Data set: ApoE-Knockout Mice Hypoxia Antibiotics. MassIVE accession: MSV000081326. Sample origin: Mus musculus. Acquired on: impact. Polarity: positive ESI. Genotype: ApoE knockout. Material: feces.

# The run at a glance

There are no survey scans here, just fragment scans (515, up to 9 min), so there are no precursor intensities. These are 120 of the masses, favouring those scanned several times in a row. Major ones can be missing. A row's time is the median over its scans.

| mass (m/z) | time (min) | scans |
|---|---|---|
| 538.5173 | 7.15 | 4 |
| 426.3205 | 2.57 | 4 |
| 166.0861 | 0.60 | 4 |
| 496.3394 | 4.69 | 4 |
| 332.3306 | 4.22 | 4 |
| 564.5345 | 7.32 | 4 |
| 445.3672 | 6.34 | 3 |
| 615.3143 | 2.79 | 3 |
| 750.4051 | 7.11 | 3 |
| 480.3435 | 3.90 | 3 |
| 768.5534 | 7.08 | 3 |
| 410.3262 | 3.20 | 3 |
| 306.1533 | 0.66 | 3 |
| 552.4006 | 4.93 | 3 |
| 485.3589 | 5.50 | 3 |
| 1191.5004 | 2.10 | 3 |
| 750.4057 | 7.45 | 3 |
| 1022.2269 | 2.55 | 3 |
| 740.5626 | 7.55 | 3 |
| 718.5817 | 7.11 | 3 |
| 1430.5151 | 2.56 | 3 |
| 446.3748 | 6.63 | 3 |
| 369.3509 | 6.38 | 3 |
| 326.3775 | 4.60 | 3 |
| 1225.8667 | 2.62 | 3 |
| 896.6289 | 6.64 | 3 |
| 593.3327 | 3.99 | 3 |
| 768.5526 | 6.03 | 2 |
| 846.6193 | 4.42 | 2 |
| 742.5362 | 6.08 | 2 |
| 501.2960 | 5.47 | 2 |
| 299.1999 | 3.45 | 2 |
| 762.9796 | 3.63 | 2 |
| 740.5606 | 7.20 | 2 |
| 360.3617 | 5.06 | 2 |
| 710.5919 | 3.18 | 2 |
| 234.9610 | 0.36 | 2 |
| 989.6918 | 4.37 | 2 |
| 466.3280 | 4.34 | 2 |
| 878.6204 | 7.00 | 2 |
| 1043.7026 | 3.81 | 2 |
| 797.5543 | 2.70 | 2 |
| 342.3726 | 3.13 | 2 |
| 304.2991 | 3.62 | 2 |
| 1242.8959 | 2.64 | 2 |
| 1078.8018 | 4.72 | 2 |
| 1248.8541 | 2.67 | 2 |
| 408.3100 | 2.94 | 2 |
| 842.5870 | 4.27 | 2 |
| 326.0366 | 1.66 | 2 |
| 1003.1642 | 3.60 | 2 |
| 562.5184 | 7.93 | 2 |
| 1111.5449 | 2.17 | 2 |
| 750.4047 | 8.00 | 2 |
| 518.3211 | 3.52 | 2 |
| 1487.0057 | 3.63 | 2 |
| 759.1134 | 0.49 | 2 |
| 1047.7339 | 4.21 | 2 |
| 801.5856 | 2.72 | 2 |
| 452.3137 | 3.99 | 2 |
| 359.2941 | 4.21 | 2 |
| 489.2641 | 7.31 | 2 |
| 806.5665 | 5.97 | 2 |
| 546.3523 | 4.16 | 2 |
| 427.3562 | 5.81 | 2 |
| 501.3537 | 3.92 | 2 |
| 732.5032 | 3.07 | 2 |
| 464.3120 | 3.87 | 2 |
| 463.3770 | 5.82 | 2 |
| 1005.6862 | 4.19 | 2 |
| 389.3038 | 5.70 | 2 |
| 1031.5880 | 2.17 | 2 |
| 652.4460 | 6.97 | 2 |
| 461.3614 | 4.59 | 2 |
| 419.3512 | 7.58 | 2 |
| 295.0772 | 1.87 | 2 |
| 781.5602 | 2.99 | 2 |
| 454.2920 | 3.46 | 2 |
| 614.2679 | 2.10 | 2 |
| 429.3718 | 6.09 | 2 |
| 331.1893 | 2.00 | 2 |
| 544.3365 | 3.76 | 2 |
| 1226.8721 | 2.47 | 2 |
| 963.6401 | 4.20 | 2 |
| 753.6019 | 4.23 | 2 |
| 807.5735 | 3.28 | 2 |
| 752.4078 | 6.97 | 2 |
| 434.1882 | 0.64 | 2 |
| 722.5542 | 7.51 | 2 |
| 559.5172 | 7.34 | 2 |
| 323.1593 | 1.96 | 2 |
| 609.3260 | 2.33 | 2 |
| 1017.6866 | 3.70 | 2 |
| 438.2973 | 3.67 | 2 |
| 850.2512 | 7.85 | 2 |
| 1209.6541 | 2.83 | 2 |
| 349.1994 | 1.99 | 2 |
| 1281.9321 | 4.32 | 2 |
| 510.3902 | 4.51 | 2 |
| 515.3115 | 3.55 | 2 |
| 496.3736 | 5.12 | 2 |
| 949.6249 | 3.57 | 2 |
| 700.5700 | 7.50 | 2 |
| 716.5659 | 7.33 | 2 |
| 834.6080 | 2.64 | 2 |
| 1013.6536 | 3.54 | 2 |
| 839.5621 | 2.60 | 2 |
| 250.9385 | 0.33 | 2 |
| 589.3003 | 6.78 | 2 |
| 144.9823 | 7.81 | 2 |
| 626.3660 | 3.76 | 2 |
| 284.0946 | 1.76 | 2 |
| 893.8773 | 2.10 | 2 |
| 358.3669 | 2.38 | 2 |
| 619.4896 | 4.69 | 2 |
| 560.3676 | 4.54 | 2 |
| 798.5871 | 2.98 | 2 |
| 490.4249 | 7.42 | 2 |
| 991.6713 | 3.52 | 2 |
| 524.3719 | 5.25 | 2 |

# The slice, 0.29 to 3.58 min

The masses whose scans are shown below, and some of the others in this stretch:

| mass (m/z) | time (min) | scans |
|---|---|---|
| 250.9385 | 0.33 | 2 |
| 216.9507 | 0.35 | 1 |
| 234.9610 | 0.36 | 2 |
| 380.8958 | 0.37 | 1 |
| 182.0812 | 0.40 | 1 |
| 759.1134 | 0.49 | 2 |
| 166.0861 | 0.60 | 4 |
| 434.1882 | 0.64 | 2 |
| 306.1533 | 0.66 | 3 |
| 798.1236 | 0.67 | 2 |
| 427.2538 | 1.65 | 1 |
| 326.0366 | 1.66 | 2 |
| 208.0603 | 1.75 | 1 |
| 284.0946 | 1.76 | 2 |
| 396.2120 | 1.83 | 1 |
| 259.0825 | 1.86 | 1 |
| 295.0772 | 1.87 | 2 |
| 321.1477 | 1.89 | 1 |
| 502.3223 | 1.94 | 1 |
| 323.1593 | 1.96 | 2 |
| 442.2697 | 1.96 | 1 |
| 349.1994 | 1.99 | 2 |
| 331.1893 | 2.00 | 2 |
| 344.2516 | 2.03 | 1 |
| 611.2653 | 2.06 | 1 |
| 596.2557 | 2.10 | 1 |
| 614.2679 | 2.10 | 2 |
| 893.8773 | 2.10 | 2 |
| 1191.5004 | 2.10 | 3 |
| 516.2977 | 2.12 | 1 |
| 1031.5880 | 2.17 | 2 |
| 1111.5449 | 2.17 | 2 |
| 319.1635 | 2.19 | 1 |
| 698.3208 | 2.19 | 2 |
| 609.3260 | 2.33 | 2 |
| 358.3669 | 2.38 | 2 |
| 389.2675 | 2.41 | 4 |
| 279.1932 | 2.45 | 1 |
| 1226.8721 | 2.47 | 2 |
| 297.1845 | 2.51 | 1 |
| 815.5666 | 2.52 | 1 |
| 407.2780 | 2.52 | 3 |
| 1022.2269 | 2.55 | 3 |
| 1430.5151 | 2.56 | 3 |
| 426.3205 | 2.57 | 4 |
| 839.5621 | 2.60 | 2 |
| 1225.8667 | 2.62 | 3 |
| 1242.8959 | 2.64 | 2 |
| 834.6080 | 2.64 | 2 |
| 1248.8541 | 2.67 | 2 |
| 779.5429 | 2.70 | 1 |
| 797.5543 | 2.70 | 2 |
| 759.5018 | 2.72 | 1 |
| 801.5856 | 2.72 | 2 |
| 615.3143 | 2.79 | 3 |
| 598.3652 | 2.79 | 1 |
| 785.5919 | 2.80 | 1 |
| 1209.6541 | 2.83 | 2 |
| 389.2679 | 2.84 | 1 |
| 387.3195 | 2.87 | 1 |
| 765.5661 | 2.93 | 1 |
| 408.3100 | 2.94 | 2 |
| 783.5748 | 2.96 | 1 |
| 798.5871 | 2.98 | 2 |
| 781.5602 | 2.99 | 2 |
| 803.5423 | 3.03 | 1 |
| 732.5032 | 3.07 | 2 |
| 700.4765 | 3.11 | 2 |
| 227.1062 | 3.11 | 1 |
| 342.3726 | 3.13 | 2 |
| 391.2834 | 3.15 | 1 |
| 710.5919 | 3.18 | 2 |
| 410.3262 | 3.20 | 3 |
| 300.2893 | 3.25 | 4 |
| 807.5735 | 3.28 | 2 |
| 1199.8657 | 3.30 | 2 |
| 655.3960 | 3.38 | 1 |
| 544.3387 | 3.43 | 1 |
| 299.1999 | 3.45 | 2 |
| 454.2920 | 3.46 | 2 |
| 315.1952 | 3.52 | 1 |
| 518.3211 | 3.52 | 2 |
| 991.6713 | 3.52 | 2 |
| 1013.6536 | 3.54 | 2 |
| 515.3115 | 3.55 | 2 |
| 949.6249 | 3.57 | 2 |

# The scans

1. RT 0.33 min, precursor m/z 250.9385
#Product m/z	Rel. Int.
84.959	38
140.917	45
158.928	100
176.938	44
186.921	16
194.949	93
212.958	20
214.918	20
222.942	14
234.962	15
Likely inorganic or metal-containing ion.

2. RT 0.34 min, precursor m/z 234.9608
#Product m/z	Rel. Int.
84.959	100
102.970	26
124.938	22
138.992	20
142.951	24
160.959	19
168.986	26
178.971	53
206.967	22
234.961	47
Likely inorganic or metal-containing ion.

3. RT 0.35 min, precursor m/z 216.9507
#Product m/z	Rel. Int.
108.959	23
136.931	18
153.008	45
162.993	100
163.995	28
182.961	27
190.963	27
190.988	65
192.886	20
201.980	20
Best ion formula, uncertain: C5H3ClNaO6+. Another ion of the same compound would help confirm this. Much of the strong signal is not assigned to this ion.

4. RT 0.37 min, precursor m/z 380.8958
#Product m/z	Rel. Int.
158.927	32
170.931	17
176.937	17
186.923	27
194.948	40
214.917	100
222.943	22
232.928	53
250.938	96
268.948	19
Likely inorganic or metal-containing ion.

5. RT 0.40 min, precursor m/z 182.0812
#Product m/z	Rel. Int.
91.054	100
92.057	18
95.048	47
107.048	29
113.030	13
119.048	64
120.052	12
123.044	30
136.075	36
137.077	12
[M+H]+ of C9H11NO3, probably Tyrosine, NC(Cc1ccc(O)cc1)C(=O)O. This scan alone may not settle the call.
Structure candidates for C9H11NO3 [M+H]+, most likely first:
- Tyrosine, NC(Cc1ccc(O)cc1)C(=O)O: 85%
- something else: 15%

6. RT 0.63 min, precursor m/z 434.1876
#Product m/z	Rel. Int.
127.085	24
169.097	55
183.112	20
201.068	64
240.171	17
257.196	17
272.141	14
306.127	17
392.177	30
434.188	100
Likely formula C17H31N5O4S2 ([M+H]+, ion C17H32N5O4S2+). This scan alone may not settle the call.

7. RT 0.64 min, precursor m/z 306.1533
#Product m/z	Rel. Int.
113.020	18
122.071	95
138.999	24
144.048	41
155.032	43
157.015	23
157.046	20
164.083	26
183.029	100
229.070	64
Best ion formula, uncertain: C13H24NO7+. This scan alone may not settle the call.

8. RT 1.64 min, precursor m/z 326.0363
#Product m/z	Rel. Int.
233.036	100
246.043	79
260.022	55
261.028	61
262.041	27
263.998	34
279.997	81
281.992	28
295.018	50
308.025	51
[M+H]+ of C11H11N5O3S2, probably Urothion, CSc1c(C(O)CO)sc2nc3nc(N)[nH]c(=O)c3nc12.

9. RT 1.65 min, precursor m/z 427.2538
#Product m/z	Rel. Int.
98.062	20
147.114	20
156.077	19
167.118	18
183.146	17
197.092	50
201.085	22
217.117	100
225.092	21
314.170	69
Assigned product ions: 314.170 C14H24N3O5+, 217.117 C9H17N2O4+, 197.092 C9H13N2O3+. Best ion formula, uncertain: C20H35N4O6+.
Structure candidates for C20H34N4O6 [M+H]+, most likely first:
- CCC(C)C(N)C(=O)N1CCCC1C(=O)N1CCCC1C(=O)NC(C(=O)O)C(C)O (in silico): 6%
- CC(C)CC(N)C(=O)N1CCCC1C(=O)N1CCCC1C(=O)NC(C(=O)O)C(C)O (in silico): 4%
- something else: 90%

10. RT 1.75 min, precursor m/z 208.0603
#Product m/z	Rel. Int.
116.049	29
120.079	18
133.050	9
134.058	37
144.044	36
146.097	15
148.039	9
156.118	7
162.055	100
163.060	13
Ion formula C10H10NO4+; adduct and structure open. This scan alone may not settle the call.

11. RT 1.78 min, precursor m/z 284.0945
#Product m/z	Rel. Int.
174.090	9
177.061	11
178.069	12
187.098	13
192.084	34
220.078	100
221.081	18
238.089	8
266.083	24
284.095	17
Likely formula C13H17NO4S ([M+H]+, ion C13H18NO4S+).

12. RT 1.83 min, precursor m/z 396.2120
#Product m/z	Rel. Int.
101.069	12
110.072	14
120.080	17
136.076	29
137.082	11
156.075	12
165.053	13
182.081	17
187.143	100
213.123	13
Likely formula C19H29N3O6 ([M+H]+, ion C19H30N3O6+).
Structure candidates for C19H29N3O6 [M+H]+, most likely first:
- Thr-Leu-Tyr, CC(C)CC(NC(=O)C(N)C(C)O)C(=O)NC(Cc1ccc(O)cc1)C(=O)O: 16%
- Thr-Ile-Tyr, CCC(C)C(NC(=O)C(N)C(C)O)C(=O)NC(Cc1ccc(O)cc1)C(=O)O: 9%
- Leu-Thr-Tyr, CC(C)CC(N)C(=O)NC(C(=O)NC(Cc1ccc(O)cc1)C(=O)O)C(C)O: 4%
- Ile-Thr-Tyr, CCC(C)C(N)C(=O)NC(C(=O)NC(Cc1ccc(O)cc1)C(=O)O)C(C)O: 3%
- something else: 68%

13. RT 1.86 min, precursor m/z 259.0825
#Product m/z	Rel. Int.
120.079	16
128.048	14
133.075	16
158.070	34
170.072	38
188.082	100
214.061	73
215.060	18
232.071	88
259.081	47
Best ion formula, uncertain: C12H11N4O3+. This scan alone may not settle the call.

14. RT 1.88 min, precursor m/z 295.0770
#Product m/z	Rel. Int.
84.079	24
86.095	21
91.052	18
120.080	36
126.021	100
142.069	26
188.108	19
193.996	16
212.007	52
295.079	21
Likely formula C10H18N2O4S2 ([M+H]+, ion C10H19N2O4S2+). This scan alone may not settle the call.
Structure candidates for C10H18N2O4S2 [M+H]+, most likely first:
- CCC(C)C1=NC(C(=O)NCCS(=O)(=O)O)CS1: 34%
- something else: 66%

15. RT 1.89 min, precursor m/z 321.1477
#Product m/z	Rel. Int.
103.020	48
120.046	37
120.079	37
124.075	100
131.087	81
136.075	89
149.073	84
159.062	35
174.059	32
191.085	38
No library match. Ranked ion formulas (unconfirmed): C13H25N2O5S+ 0.23. Fragments with one fitting formula: 136.075 C8H10NO+, 124.075 C7H10NO+.

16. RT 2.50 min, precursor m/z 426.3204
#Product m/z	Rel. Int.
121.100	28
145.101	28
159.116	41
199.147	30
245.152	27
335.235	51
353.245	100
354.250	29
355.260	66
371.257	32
Ion formula C24H44NO5+; adduct and structure open. Much of the strong signal is not assigned to this ion.

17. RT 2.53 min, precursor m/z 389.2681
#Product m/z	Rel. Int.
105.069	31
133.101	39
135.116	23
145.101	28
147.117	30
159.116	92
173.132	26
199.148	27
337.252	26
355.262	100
Ion formula C24H37O4+; adduct and structure open. Class: Steroids and steroid derivatives.

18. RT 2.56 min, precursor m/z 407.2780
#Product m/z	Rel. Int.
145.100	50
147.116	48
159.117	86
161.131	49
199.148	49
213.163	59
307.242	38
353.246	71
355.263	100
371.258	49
Fragments: 371.258 C24H35O3+, 353.246 C24H33O2+, 213.163 C16H21+, 161.131 C12H17+, 159.117 C12H15+, 145.100 C11H13+. Ion formula C24H39O5+; adduct and structure open. Class: Steroids and steroid derivatives.

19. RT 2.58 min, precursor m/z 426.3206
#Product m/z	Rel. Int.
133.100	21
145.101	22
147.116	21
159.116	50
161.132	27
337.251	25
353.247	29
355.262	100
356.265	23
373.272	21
[M+NH4]+ of C24H40O5, probably Muricholic acid, CC(CCC(=O)O)C1CCC2C3C(O)C(O)C4CC(O)CCC4(C)C3CCC12C.
Structure candidates for C24H40O5 [M+NH4]+, most likely first:
- Muricholic acid, CC(CCC(=O)O)C1CCC2C3C(O)C(O)C4CC(O)CCC4(C)C3CCC12C: 70%
- CC(CCC(=O)O)C1CCC2C3C(O)CC4CC(O)CCC4(C)C3C(O)CC12C: 5%
- something else: 25%

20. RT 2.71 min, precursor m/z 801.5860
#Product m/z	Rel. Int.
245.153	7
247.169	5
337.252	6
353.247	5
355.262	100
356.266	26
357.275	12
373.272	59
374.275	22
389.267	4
Best ion formula, uncertain: C48H81O9+. This scan alone may not settle the call.

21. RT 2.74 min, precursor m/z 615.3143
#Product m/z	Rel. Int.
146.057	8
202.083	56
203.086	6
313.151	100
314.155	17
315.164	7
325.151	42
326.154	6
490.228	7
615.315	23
[M+Na]+ of C33H44N4O6, probably Urobilinogen, CCC1=C(C)C(Cc2[nH]c(Cc3[nH]c(CC4NC(=O)C(C)=C4CC)c(C)c3CCC(=O)O)c(CCC(=O)O)c2C)NC1=O.
Structure candidates for C33H44N4O6 [M+Na]+, most likely first:
- Urobilinogen, CCC1=C(C)C(Cc2[nH]c(Cc3[nH]c(CC4NC(=O)C(C)=C4CC)c(C)c3CCC(=O)O)c(CCC(=O)O)c2C)NC1=O: 72%
- CCC1=C(C)C(Cc2[nH]c(Cc3[nH]c(CC4NC(=O)C(CC)=C4C)c(C)c3CCC(=O)O)c(CCC(=O)O)c2C)NC1=O: 8%
- something else: 20%

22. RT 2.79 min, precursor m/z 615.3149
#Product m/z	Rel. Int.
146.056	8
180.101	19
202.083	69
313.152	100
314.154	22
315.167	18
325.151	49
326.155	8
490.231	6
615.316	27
Tentatively Urobilinogen, CCC1=C(C)C(Cc2[nH]c(Cc3[nH]c(CC4NC(=O)C(C)=C4CC)c(C)c3CCC(=O)O)c(CCC(=O)O)c2C)NC1=O (C33H44N4O6, [M+Na]+). Class: Tetrapyrroles and derivatives.
Structure candidates for C33H44N4O6 [M+Na]+, most likely first:
- Urobilinogen, CCC1=C(C)C(Cc2[nH]c(Cc3[nH]c(CC4NC(=O)C(C)=C4CC)c(C)c3CCC(=O)O)c(CCC(=O)O)c2C)NC1=O: 57%
- CCC1=C(C)C(Cc2[nH]c(Cc3[nH]c(CC4NC(=O)C(CC)=C4C)c(C)c3CCC(=O)O)c(CCC(=O)O)c2C)NC1=O: 16%
- something else: 27%

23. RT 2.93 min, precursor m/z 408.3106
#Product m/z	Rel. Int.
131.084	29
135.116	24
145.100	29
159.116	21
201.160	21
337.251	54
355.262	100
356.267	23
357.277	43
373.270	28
Assigned product ions: 355.262 C24H35O2+, 337.251 C24H33O+, 145.100 C11H13+, 131.084 C10H11+. [M+NH4]+ of C24H38O4; a weak lead is 7alpha-hydroxy-3-oxo-5beta-cholan-24-oate, CC(CCC(=O)O)C1CCC2C3C(O)CC4CC(=O)CCC4(C)C3CCC12C or something close to it.
Structure candidates for C24H38O4 [M+NH4]+, most likely first:
- 7alpha-hydroxy-3-oxo-5beta-cholan-24-oate, CC(CCC(=O)O)C1CCC2C3C(O)CC4CC(=O)CCC4(C)C3CCC12C: 39%
- 12alpha-hydroxy-3-oxo-5beta-cholan-24-oate, CC(CCC(=O)O)C1CCC2C3CCC4CC(=O)CCC4(C)C3CC(O)C12C: 24%
- 3beta-Hydroxy-11-oxo-5beta-cholan-24-oic Acid, CC(CCC(=O)O)C1CCC2C3CCC4CC(O)CCC4(C)C3C(=O)CC12C: 6%
- CC(CCC(=O)O)C1CCC2C3CC(=O)C4CC(O)CCC4(C)C3CCC12C: 5%
- something else: 26%

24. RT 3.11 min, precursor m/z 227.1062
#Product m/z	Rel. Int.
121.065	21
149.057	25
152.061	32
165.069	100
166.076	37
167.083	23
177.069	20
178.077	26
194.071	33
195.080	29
Assigned ions: 195.080 C14H11O+, 177.069 C14H9+, 165.069 C13H9+. Tentatively Pinosylvin methyl ether, COc1cc(O)cc(C=Cc2ccccc2)c1 (C15H14O2, [M+H]+).
Structure candidates for C15H14O2 [M+H]+, most likely first:
- Pinosylvin methyl ether, COc1cc(O)cc(C=Cc2ccccc2)c1: 61%
- 5-methoxy-2-[(E)-2-phenylethenyl]phenol, COc1ccc(C=Cc2ccccc2)c(O)c1: 6%
- something else: 33%

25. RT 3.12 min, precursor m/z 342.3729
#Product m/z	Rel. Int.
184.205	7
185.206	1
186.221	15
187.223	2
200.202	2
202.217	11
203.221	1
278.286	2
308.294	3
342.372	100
Best ion formula, uncertain: C22H48NO+. This scan alone may not settle the call.

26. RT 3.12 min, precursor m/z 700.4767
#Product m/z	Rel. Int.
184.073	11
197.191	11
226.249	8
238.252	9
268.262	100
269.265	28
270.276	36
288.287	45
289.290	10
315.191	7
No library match. Formula: undetermined.

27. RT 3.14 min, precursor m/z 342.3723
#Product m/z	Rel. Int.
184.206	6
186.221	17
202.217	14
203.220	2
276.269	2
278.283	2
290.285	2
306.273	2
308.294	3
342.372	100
Fragment formulas: 202.217 C12H28NO+, 186.221 C12H28N+. Best ion formula, uncertain: C22H48NO+.

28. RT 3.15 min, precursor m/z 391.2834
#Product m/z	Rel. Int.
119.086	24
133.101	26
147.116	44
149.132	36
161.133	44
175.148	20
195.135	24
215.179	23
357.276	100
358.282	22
Assigned ions: 215.179 C16H23+, 161.133 C12H17+, 149.132 C11H17+, 147.116 C11H15+, 133.101 C10H13+, 119.086 C9H11+. Ion formula C24H39O4+; adduct and structure open.
Structure candidates for C24H38O4 [M+H]+, most likely first:
- 3beta,19-Dihydroxychol-5-en-24-oic Acid, CC(CCC(=O)O)C1CCC2C3CC=C4CC(O)CCC4(CO)C3CCC12C: 9%
- 3beta,6beta-Dihydroxychol-4-en-24-oic Acid, CC(CCC(=O)O)C1CCC2C3CC(O)C4=CC(O)CCC4(C)C3CCC12C: 8%
- 3beta,7alpha-Dihydroxychol-4-en-24-oic Acid, CC(CCC(=O)O)C1CCC2C3C(O)CC4=CC(O)CCC4(C)C3CCC12C: 8%
- 1alpha-Hydroxy-3-oxo-5beta-cholan-24-oic Acid, CC(CCC(=O)O)C1CCC2C3CCC4CC(=O)CC(O)C4(C)C3CCC12C: 4%
- something else: 71%

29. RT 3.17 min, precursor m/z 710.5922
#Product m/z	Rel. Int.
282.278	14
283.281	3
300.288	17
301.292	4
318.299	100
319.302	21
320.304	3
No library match. Ranked ion formulas (unconfirmed): C42H80NO7+ 0.81. Top candidate: [M+H]+ of C42H79NO7. Assuming C42H80NO7+: fragment formulas: 318.299 C18H40NO3+, 300.288 C18H38NO2+, 282.278 C18H36NO+.

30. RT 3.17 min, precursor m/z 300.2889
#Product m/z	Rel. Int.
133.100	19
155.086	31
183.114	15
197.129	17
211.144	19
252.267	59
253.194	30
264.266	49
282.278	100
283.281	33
Ion formula C18H38NO2+; adduct and structure open.

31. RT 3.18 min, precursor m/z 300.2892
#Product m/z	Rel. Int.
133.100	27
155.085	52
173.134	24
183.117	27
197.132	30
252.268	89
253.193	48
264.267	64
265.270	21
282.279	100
Assigned ions: 282.279 C18H36NO+, 264.267 C18H34N+, 252.268 C17H34N+, 133.100 C10H13+. Tentatively the lipid SPB 18:1;O2 (C18H37NO2, [M+H]+).

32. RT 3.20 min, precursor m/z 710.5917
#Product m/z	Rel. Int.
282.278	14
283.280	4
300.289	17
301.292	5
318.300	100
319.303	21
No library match. Ranked ion formulas (unconfirmed): C42H80NO7+ 0.73. Top candidate: [M+H]+ of C42H79NO7. Assuming C42H80NO7+: fragment formulas: 318.300 C18H40NO3+, 300.289 C18H38NO2+, 282.278 C18H36NO+.

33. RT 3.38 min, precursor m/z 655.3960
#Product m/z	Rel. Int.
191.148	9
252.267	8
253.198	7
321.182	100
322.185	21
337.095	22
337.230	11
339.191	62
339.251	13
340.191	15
Best ion formula, uncertain: C40H56NaO6+. This scan alone may not settle the call.

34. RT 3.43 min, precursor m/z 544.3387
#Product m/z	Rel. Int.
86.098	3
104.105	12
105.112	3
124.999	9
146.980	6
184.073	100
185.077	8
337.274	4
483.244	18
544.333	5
Likely formula C28H50NO7P ([M+H]+, ion C28H51NO7P+).

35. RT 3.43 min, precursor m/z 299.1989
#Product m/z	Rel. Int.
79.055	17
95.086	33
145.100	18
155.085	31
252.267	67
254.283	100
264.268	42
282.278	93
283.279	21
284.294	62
Best ion formula, uncertain: C20H27O2+. This scan alone may not settle the call. Much of the strong signal is not assigned to this ion.

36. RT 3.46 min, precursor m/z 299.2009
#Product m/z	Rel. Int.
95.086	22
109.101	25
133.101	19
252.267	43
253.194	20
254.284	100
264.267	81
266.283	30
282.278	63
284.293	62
Best ion formula, uncertain: C20H27O2+. This scan alone may not settle the call. Much of the strong signal is not assigned to this ion.

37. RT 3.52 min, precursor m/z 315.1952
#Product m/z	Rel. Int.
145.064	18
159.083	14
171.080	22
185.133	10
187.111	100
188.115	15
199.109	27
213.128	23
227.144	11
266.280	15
Fragment formulas: 187.111 C13H15O+, 171.080 C12H11O+. Likely CC(C)c1ccc2c(c1)C(=O)CC1C(C)(C(=O)O)CCCC21C or a close isomer (C20H26O3, [M+H]+).
Structure candidates for C20H26O3 [M+H]+, most likely first:
- CC(C)c1ccc2c(c1)C(=O)CC1C(C)(C(=O)O)CCCC21C: 47%
- CCc1c(C)ccc2c1C(=O)CC1C(C)(C(=O)O)CCCC21C: 3%
- something else: 50%

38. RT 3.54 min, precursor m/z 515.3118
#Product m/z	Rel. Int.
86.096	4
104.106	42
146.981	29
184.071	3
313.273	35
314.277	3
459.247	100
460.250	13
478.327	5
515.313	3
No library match. Formula: undetermined. Precursor loses C4H8 to 459.247. Fragments with one fitting formula: 104.106 C5H14NO+.

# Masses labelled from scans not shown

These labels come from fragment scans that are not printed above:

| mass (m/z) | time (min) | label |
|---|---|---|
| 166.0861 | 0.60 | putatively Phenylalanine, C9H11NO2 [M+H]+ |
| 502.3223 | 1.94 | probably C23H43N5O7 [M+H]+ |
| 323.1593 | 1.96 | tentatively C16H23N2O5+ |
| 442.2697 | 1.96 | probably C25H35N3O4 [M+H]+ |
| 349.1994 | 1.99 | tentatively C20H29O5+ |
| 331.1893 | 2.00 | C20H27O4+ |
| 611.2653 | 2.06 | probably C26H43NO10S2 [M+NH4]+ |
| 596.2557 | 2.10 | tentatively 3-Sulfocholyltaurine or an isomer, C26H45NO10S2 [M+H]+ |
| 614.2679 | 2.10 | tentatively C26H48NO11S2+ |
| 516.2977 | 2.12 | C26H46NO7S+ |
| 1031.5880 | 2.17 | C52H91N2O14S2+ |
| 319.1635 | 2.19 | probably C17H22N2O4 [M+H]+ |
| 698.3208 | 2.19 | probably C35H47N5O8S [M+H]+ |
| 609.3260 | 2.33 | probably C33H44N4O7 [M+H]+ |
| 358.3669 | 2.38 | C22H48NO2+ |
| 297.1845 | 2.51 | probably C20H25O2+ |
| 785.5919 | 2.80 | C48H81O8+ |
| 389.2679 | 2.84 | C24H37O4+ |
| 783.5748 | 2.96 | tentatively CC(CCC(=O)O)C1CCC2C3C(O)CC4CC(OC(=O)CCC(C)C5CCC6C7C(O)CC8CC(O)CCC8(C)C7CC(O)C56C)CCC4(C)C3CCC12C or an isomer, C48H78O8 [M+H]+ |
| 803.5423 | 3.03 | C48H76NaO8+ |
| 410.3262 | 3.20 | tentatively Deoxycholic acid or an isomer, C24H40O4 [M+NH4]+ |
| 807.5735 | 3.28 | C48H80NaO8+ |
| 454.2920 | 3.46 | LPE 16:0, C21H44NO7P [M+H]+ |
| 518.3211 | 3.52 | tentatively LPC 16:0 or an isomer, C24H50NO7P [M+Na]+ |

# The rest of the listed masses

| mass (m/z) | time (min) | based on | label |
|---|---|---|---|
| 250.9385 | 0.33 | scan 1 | probably an inorganic or metal-containing ion |
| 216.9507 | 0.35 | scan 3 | tentatively C5H3ClNaO6+ (the spectrum may be mixed) |
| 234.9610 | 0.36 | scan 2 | probably an inorganic or metal-containing ion |
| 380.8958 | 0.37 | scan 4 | probably an inorganic or metal-containing ion |
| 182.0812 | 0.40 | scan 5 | likely Tyrosine, C9H11NO3 [M+H]+ |
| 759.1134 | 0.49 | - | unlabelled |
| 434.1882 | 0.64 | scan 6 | probably C17H31N5O4S2 [M+H]+ |
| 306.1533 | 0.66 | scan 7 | tentatively C13H24NO7+ |
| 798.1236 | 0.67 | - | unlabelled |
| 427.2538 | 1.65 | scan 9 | tentatively C20H35N4O6+ |
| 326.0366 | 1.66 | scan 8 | likely Urothion, C11H11N5O3S2 [M+H]+ |
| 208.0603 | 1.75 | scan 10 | probably C10H10NO4+ |
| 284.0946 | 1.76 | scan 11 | probably C13H17NO4S [M+H]+ |
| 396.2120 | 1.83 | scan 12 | probably C19H29N3O6 [M+H]+ |
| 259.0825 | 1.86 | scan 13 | tentatively C12H11N4O3+ |
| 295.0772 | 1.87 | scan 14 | probably C10H18N2O4S2 [M+H]+ |
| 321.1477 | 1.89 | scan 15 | unlabelled |
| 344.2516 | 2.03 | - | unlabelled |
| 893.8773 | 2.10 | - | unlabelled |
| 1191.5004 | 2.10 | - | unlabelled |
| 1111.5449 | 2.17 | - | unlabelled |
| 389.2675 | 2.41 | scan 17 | C24H37O4+ |
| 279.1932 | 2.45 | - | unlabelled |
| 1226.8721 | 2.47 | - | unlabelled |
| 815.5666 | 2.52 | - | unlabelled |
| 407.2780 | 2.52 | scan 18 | C24H39O5+ |
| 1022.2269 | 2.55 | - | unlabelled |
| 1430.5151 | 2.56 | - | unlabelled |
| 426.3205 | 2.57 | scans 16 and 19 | likely Muricholic acid, C24H40O5 [M+NH4]+ |
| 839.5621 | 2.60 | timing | probably [2M+Na]+ of the molecule that gives 426.3205 (likely Muricholic acid) |
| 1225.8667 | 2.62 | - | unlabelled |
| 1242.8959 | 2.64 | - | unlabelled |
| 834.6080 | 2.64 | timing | probably [2M+NH4]+ of the molecule that gives 426.3205 (likely Muricholic acid) |
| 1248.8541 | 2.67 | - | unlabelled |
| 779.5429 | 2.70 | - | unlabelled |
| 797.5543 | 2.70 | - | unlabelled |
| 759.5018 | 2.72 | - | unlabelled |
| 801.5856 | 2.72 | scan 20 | tentatively C48H81O9+ |
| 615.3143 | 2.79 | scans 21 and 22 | likely Urobilinogen, C33H44N4O6 [M+Na]+ |
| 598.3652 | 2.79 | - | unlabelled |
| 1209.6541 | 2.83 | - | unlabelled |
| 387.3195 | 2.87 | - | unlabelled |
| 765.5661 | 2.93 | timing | probably [M+H-H2O]+ of the molecule that gives 783.5748 (C48H78O8) |
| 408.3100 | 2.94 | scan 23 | tentatively 7alpha-hydroxy-3-oxo-5beta-cholan-24-oate or an isomer, C24H38O4 [M+NH4]+ |
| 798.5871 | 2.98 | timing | probably [2M+NH4]+ of the molecule that gives 408.3100 (tentatively 7alpha-hydroxy-3-oxo-5beta-cholan-24-oate or an isomer) |
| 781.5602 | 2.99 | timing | probably [2M+H]+ of the molecule that gives 408.3100 (tentatively 7alpha-hydroxy-3-oxo-5beta-cholan-24-oate or an isomer) |
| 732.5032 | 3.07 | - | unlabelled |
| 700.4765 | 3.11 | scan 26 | unlabelled |
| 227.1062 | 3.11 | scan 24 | tentatively Pinosylvin methyl ether, C15H14O2 [M+H]+ |
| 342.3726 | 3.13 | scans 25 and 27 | tentatively C22H48NO+ |
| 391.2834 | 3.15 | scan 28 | C24H39O4+ |
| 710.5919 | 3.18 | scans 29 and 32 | unlabelled |
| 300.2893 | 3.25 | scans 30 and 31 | tentatively SPB 18:1;O2, C18H37NO2 [M+H]+ |
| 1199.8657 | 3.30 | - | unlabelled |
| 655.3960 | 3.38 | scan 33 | tentatively C40H56NaO6+ |
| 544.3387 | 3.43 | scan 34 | probably C28H50NO7P [M+H]+ |
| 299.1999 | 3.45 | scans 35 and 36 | tentatively C20H27O2+ (the spectrum may be mixed) |
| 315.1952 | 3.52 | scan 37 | likely CC(C)c1ccc2c(c1)C(=O)CC1C(C)(C(=O)O)CCCC21C or an isomer, C20H26O3 [M+H]+ |
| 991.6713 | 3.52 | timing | probably [2M+H]+ of the molecule that gives 518.3211 (tentatively LPC 16:0 or an isomer) |
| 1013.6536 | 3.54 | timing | probably [2M+Na]+ of the molecule that gives 518.3211 (tentatively LPC 16:0 or an isomer) |
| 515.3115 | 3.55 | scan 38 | unlabelled |
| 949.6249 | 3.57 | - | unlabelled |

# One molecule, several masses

- At 2.57 min, 3 masses probably come from one molecule, likely Muricholic acid (C24H40O5): 426.3205 [M+NH4]+, 839.5621 [2M+Na]+ and 834.6080 [2M+NH4]+.
- At 2.94 min, 3 masses probably come from one molecule, tentatively 7alpha-hydroxy-3-oxo-5beta-cholan-24-oate or an isomer (C24H38O4): 408.3100 [M+NH4]+, 781.5602 [2M+H]+ and 798.5871 [2M+NH4]+.
- At 2.96 min, 2 masses probably come from one molecule, tentatively CC(CCC(=O)O)C1CCC2C3C(O)CC4CC(OC(=O)CCC(C)C5CCC6C7C(O)CC8CC(O)CCC8(C)C7CC(O)C56C)CCC4(C)C3CCC12C or an isomer (C48H78O8): 783.5748 [M+H]+ and 765.5661 [M+H-H2O]+.
- At 3.52 min, 3 masses probably come from one molecule, tentatively LPC 16:0 or an isomer (C24H50NO7P): 518.3211 [M+Na]+, 991.6713 [2M+H]+ and 1013.6536 [2M+Na]+.